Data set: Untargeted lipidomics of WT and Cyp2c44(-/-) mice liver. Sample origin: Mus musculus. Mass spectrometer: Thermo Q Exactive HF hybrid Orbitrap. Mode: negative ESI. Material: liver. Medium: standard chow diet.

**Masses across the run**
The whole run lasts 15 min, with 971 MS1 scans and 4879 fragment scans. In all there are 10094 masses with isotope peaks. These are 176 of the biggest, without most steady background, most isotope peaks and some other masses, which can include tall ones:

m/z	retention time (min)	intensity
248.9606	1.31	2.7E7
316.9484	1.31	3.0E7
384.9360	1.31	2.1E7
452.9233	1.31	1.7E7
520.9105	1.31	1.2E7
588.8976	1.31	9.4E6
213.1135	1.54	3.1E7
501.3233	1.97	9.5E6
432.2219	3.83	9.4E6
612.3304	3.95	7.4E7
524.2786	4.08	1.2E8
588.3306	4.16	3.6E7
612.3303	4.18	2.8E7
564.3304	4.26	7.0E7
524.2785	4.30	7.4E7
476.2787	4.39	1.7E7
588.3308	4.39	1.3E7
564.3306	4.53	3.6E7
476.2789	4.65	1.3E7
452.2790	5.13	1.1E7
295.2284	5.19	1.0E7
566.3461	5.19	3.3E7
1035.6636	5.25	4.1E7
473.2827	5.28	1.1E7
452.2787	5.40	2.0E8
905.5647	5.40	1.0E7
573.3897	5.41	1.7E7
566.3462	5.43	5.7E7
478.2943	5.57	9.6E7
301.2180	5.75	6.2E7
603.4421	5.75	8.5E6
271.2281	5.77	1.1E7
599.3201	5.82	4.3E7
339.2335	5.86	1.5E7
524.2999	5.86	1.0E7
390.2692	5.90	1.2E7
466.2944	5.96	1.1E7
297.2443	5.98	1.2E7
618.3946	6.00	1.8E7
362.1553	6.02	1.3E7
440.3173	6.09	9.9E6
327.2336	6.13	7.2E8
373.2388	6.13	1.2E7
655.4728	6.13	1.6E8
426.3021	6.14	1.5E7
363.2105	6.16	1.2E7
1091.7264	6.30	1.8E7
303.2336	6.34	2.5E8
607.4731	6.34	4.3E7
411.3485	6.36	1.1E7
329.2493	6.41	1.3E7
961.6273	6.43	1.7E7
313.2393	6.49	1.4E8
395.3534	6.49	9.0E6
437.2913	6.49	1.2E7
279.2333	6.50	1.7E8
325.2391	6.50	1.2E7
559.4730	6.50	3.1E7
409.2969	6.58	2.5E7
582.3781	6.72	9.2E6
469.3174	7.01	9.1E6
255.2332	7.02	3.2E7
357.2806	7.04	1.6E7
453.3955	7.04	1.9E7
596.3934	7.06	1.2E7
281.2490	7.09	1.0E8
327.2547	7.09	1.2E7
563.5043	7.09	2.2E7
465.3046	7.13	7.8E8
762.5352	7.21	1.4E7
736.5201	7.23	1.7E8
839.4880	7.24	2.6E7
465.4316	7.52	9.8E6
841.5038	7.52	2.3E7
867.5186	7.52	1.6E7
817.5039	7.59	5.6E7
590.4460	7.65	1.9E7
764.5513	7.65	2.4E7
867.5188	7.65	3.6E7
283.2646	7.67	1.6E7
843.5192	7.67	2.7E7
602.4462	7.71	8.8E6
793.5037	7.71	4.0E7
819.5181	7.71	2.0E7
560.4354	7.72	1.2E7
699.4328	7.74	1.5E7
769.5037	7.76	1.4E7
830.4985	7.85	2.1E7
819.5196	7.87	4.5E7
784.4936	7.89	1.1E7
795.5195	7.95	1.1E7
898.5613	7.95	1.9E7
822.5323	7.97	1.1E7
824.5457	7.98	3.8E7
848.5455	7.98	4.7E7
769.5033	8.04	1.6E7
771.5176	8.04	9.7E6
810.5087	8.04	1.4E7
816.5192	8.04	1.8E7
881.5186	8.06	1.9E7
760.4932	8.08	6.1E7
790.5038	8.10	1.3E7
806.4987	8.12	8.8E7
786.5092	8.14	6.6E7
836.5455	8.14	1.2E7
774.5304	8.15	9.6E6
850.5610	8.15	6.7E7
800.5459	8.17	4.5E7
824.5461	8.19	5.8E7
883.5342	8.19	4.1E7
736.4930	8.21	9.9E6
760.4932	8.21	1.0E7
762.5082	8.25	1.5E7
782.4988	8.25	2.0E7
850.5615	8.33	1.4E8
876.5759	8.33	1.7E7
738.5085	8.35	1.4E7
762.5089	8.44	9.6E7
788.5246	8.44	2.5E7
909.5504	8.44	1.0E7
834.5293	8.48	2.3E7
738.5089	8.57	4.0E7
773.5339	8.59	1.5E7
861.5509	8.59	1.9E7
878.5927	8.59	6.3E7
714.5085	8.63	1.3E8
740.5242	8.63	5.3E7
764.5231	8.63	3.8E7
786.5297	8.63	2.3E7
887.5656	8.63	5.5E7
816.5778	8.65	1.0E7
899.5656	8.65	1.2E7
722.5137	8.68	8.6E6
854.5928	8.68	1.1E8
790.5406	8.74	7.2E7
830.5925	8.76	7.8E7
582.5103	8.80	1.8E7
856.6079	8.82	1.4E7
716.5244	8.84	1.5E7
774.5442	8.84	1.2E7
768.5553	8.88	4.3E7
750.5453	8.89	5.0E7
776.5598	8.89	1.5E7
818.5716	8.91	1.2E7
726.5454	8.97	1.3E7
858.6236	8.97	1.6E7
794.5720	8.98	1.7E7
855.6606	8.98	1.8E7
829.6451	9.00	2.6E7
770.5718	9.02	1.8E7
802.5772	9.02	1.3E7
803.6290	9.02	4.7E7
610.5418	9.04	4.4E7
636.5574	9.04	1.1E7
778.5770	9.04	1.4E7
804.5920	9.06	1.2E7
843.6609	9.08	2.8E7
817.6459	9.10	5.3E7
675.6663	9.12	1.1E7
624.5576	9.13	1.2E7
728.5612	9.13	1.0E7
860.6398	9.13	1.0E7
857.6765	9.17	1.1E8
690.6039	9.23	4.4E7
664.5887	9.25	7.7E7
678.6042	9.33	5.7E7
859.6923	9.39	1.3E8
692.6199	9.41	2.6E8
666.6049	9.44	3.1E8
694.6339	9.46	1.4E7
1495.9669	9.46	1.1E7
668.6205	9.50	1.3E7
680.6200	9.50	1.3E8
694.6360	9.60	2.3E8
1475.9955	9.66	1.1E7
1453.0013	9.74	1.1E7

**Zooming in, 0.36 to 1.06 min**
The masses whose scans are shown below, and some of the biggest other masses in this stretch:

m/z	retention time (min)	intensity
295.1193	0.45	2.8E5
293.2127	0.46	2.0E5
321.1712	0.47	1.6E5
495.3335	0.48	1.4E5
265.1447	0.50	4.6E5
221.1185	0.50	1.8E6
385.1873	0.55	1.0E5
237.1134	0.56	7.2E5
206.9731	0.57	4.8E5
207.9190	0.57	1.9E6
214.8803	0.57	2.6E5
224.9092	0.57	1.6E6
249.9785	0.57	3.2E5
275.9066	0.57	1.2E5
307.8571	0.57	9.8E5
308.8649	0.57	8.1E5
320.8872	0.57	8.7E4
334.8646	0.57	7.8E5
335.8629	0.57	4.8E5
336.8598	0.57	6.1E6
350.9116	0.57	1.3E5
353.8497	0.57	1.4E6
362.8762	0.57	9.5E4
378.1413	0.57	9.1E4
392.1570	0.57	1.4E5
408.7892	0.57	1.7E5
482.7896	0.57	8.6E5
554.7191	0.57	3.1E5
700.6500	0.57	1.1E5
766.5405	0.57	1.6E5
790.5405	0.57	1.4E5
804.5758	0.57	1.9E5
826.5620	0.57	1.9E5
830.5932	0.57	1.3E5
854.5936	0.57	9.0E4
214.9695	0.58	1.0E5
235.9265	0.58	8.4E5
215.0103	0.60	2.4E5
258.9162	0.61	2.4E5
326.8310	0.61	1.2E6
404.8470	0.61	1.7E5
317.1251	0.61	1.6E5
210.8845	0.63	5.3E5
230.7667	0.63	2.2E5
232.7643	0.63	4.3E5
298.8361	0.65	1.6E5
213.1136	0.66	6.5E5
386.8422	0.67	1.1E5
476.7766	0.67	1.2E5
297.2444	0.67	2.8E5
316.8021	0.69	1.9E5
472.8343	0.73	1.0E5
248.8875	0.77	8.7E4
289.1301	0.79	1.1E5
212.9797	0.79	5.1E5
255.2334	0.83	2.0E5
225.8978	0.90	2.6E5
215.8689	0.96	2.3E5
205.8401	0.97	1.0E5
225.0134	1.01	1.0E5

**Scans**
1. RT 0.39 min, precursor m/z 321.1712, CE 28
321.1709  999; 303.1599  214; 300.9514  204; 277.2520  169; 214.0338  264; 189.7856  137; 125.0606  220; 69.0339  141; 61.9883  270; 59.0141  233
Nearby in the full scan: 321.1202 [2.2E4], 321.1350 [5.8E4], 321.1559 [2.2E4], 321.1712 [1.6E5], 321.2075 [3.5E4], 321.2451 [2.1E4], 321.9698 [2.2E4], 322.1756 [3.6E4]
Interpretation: Best ion formula, uncertain: C18H25O5-. The spectrum may be mixed.

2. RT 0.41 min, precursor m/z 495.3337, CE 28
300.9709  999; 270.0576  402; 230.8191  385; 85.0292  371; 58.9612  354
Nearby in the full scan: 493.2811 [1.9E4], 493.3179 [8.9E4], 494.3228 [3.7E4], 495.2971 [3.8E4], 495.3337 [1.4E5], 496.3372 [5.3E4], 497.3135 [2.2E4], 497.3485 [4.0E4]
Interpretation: Best ion formula, uncertain: C28H47O7-. This scan alone may not settle the call. Much of the strong signal is not assigned to this ion.

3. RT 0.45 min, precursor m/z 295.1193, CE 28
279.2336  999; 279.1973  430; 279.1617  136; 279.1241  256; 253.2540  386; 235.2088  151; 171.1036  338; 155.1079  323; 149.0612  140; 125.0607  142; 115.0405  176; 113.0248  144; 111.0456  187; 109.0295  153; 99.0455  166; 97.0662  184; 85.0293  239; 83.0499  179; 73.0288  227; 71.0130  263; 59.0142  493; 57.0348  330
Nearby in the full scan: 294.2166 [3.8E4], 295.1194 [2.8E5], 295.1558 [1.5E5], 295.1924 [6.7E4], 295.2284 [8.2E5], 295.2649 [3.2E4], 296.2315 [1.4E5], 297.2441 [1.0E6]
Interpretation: Best ion formula, uncertain: C15H19O6-. Confidence 0.67. The spectrum may be mixed.
Peak assignments:
57.0348: C3H5O-
59.0142: C2H3O2-
71.0130: C3H3O2-
73.0288: C3H5O2-
83.0499: C5H7O-
85.0293: C4H5O2-
97.0662: C6H9O-
99.0455: C5H7O2-
109.0295: C6H5O2-
111.0456: C6H7O2-
113.0248: C5H5O3-
115.0405: C5H7O3-
125.0607: C7H9O2-
149.0612: C9H9O2-
155.1079: C9H15O2-
171.1036: C9H15O3-

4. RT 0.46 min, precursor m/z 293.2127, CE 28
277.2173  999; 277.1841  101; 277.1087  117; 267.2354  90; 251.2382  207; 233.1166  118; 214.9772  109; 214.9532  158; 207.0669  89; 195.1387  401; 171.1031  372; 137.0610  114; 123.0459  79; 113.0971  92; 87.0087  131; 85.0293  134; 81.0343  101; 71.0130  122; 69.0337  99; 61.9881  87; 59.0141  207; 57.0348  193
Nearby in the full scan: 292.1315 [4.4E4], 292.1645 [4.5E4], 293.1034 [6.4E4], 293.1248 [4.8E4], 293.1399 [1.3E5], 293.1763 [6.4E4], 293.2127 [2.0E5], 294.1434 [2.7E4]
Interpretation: Ion C18H29O3-, likely [M-H]- of C18H30O3; structure open. The spectrum may be mixed.

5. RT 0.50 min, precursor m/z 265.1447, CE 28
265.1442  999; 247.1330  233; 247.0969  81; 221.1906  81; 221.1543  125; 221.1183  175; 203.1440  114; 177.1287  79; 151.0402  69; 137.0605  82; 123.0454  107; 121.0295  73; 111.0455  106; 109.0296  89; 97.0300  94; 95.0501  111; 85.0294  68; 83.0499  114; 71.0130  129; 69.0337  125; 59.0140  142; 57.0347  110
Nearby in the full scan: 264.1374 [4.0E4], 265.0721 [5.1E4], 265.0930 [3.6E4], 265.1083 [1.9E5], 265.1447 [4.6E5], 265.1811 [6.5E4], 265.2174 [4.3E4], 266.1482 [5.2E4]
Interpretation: Composition C15H21O4-; not identified further. Confidence 0.93.
Peak assignments:
57.0347: C3H5O-
59.0140: C2H3O2-
69.0337: C4H5O-
71.0130: C3H3O2-
83.0499: C5H7O-
85.0294: C4H5O2-
95.0501: C6H7O-
97.0300: C5H5O2-
109.0296: C6H5O2-
111.0455: C6H7O2-
121.0295: C7H5O2-
123.0454: C7H7O2-
137.0605: C8H9O2-
151.0402: C8H7O3-
177.1287: C12H17O- (C3H4O3 lost)
203.1440: C14H19O- (CH2O3 lost)
221.1183: C13H17O3- (C2H4O lost)
221.1543: C14H21O2- (CO2 lost)
265.1442: C15H21O4- (precursor)

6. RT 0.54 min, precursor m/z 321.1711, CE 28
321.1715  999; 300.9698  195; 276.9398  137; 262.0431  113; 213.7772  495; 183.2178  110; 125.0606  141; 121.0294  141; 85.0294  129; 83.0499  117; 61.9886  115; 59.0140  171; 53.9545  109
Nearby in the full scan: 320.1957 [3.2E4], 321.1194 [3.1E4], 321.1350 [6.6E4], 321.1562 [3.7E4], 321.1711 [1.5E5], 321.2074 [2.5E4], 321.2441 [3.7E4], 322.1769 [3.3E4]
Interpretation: Best ion formula, uncertain: C18H25O5-. The spectrum may be mixed.

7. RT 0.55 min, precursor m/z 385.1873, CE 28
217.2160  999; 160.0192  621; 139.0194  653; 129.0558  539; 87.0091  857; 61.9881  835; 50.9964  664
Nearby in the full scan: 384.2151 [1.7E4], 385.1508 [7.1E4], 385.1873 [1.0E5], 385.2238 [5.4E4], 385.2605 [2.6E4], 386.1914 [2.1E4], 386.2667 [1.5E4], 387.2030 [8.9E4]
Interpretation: Best ion formula, uncertain: C19H29O8-. Another ion of the same compound would help confirm this. The spectrum may be mixed.

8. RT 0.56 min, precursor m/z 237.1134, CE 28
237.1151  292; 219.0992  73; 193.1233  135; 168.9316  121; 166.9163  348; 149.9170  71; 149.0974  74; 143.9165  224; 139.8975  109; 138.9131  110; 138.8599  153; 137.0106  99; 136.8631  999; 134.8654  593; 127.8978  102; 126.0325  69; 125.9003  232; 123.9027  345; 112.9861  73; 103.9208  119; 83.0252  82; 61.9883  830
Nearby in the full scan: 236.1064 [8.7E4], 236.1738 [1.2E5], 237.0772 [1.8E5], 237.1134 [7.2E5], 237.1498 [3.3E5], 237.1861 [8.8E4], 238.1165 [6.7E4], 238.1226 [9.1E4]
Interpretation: Best ion formula, uncertain: C13H17O4-. Much of the strong signal is not assigned to this ion.

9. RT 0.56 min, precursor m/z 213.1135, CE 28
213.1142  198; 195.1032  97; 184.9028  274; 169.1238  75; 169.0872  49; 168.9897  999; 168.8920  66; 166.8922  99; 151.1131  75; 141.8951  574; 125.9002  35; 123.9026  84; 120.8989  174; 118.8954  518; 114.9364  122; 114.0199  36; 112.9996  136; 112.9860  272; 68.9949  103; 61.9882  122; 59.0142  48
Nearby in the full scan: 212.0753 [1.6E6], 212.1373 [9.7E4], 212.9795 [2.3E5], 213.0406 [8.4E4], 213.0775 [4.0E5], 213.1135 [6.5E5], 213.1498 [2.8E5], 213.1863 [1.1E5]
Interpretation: Composition C11H17O4-; not identified further. This scan alone may not settle the call. Much of the strong signal is not assigned to this ion. The spectrum may be mixed.

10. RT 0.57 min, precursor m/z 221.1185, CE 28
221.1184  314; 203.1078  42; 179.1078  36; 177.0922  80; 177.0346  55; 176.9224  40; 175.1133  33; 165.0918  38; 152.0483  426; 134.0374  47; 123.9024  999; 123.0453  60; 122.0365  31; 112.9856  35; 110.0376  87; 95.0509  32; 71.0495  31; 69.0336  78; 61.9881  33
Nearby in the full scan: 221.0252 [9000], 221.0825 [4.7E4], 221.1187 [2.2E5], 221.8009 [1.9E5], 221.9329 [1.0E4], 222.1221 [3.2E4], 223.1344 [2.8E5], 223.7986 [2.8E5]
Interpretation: Composition C13H17O3-; not identified further. Much of the strong signal is not assigned to this ion. The spectrum may be mixed.

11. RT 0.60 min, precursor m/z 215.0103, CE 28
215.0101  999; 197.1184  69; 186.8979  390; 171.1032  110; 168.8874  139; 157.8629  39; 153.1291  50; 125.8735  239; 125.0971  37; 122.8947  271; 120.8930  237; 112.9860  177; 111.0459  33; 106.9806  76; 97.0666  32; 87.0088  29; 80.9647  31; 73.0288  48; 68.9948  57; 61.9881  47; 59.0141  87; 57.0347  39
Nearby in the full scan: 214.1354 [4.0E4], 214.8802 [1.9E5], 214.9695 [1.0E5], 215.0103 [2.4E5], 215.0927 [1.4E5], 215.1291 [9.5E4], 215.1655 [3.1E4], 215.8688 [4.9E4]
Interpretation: By mass alone: 111.0459 C6H7O2-, 87.0088 C3H3O3-, 59.0141 C2H3O2-, 57.0347 C3H5O-. No confident formula. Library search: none. The spectrum may be mixed.

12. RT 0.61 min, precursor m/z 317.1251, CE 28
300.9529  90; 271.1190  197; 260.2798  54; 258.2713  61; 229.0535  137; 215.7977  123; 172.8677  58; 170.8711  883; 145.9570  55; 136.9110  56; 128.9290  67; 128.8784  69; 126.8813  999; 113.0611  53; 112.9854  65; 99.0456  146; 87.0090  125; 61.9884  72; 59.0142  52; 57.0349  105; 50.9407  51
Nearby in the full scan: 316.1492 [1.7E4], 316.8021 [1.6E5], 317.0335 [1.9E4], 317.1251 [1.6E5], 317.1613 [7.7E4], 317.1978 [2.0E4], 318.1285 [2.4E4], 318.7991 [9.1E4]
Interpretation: Best ion formula, uncertain: C14H21O8-. This scan alone may not settle the call. Much of the strong signal is not assigned to this ion. The spectrum may be mixed.

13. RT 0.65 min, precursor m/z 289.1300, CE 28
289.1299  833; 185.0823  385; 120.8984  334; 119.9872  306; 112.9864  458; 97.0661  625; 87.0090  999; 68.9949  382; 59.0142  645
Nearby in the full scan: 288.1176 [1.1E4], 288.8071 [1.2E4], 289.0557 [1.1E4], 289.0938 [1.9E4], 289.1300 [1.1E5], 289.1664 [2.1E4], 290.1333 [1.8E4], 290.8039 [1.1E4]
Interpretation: Best ion formula, uncertain: C13H21O7-. This scan alone may not settle the call. Confidence 0.76.
Peak assignments:
59.0142: C2H3O2-
87.0090: C3H3O3-
97.0661: C6H9O-
185.0823: C9H13O4-
289.1299: C13H21O7- (precursor)

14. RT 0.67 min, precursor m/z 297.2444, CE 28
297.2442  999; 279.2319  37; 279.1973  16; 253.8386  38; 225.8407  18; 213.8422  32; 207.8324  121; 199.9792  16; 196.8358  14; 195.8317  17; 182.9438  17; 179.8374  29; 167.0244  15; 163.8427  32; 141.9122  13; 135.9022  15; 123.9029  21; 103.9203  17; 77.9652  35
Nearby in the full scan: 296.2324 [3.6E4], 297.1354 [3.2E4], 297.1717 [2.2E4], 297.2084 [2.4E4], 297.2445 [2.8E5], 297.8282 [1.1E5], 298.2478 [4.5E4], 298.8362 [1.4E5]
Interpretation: Best ion formula, uncertain: C18H33O3-.

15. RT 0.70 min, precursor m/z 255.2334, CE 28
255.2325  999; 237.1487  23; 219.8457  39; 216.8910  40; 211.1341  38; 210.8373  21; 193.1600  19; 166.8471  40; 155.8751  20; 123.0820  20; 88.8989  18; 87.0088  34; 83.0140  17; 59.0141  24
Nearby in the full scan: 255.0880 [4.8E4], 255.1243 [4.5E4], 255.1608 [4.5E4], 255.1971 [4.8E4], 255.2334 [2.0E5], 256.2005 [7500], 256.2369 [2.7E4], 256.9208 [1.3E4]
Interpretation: Best ion formula, uncertain: C16H31O2-.

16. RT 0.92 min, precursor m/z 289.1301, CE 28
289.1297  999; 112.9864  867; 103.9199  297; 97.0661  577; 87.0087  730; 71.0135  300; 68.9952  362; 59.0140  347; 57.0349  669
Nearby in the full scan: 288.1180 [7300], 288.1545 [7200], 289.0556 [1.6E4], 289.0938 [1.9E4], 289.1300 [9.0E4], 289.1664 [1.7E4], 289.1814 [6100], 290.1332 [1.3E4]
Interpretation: Best ion formula, uncertain: C13H21O7-. Another ion of the same compound would help confirm this. Confidence 0.64.
Peak assignments:
57.0349: C3H5O-
59.0140: C2H3O2-
71.0135: C3H3O2-
87.0087: C3H3O3-
97.0661: C6H9O-
289.1297: C13H21O7- (precursor)

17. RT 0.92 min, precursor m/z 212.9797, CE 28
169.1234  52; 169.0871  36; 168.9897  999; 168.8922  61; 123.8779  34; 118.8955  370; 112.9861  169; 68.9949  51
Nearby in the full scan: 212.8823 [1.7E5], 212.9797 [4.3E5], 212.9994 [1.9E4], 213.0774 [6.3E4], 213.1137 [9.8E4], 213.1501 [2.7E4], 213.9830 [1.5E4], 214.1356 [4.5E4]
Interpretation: [M-H]- of C4HF7O2, probably PFBA, O=C(O)C(F)(F)C(F)(F)C(F)(F)F. Confidence 0.81. Class: Alkyl halides.
Peak assignments:
68.9949: CF3-
112.9861: C2F3O2- (C2F4 lost)
168.9897: C3F7- (CO2 lost)
Candidates for C4HF7O2 [M-H]-, with the chance of each:
PFBA, O=C(O)C(F)(F)C(F)(F)C(F)(F)F (0.81)
2,3,3,3-tetrafluoro-2-(trifluoromethyl)propanoic acid, O=C(O)C(F)(C(F)(F)F)C(F)(F)F (0.08)
something else (0.11)

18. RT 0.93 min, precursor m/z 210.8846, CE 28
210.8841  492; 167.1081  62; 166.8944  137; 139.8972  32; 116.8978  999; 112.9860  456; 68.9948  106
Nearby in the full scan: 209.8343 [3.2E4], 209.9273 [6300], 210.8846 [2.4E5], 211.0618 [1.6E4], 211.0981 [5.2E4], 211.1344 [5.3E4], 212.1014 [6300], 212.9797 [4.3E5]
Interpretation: Likely inorganic or metal-containing ion. Confidence 0.80.

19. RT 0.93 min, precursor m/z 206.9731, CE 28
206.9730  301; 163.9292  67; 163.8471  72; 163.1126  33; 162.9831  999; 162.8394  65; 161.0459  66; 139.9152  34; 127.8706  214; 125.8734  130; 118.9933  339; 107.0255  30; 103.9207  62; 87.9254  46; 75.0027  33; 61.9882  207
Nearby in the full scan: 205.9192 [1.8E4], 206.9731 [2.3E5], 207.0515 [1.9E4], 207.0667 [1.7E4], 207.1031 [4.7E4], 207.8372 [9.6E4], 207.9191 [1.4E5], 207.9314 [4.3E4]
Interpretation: Likely inorganic or metal-containing ion. Confidence 0.80.

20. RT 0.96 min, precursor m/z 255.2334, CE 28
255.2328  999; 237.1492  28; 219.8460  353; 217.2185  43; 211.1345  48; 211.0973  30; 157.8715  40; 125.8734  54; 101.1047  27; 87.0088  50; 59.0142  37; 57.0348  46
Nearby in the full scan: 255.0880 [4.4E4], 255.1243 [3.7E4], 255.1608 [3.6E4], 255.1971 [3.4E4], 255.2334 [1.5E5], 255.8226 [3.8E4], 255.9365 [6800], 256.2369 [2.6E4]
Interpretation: Ion C16H31O2-, likely [M-H]- of C16H32O2; structure open. The spectrum may be mixed.

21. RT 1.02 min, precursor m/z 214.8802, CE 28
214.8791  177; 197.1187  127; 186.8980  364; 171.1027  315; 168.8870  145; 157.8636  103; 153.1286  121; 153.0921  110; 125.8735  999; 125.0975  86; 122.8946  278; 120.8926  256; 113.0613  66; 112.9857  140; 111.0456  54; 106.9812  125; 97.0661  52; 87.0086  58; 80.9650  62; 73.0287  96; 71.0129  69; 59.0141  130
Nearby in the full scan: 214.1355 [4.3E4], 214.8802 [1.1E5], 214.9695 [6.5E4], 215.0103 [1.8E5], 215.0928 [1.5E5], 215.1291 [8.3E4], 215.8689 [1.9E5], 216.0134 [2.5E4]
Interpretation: Likely inorganic or metal-containing ion. This scan alone may not settle the call. Confidence 0.78. The spectrum may be mixed.

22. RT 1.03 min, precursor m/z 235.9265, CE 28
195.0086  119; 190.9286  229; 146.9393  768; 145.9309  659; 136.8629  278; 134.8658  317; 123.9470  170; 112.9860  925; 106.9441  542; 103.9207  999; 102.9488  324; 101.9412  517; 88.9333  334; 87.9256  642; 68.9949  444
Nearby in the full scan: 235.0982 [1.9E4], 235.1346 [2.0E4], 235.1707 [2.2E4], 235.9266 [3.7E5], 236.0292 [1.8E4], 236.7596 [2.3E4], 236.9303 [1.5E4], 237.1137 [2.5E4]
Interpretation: Likely inorganic or metal-containing ion. Confidence 0.80.

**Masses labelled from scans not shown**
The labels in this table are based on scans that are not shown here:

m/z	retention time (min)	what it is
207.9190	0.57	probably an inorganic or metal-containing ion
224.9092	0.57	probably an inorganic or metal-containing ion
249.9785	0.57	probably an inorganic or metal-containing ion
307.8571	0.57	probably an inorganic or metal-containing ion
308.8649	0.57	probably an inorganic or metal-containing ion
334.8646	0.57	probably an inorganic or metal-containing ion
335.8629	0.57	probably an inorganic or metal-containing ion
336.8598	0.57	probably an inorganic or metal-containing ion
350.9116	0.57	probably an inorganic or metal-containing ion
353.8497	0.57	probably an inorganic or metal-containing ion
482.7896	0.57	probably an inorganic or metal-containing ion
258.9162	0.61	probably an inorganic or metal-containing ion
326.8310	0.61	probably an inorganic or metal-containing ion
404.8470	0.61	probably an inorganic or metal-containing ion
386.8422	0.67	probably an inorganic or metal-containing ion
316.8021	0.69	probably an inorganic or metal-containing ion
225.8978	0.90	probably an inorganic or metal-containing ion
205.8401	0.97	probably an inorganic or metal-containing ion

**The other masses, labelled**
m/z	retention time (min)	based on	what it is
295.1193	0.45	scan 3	tentatively C15H19O6- (the spectrum may be mixed)
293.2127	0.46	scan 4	probably C18H30O3 [M-H]- (the spectrum may be mixed)
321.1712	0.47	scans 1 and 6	tentatively C18H25O5- (the spectrum may be mixed)
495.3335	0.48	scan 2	tentatively C28H47O7- (the spectrum may be mixed)
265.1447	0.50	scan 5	C15H21O4-
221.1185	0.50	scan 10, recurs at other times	probably C13H17O3- (the spectrum may be mixed) (perhaps background, or a peak's tail)
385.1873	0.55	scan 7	tentatively C19H29O8- (the spectrum may be mixed)
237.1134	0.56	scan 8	tentatively C13H17O4- (the spectrum may be mixed)
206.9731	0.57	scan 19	probably an inorganic or metal-containing ion
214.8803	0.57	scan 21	probably an inorganic or metal-containing ion
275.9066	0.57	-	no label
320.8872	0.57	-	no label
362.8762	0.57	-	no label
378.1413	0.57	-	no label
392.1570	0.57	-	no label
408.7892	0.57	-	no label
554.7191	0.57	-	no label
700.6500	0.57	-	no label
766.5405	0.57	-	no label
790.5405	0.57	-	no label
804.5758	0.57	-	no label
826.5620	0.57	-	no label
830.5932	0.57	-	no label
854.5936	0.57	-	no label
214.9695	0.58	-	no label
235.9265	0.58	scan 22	probably an inorganic or metal-containing ion
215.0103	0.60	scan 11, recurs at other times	no label (perhaps background, or a peak's tail)
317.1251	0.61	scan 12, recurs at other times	tentatively C14H21O8- (the spectrum may be mixed) (perhaps background, or a peak's tail)
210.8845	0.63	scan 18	probably an inorganic or metal-containing ion
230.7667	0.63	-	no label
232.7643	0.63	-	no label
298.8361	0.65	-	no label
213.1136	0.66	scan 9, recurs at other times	probably C11H17O4- (the spectrum may be mixed) (perhaps background, or a peak's tail)
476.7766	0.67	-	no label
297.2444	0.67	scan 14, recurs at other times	tentatively C18H33O3- (perhaps background, or a peak's tail)
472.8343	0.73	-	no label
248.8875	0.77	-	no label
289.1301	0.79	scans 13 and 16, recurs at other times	tentatively C13H21O7- (perhaps background, or a peak's tail)
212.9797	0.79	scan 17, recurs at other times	likely PFBA, C4HF7O2 [M-H]-, usually a lab contaminant (perhaps background, or a peak's tail)
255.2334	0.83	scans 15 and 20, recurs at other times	probably C16H32O2 [M-H]- (the spectrum may be mixed) (perhaps background, or a peak's tail)
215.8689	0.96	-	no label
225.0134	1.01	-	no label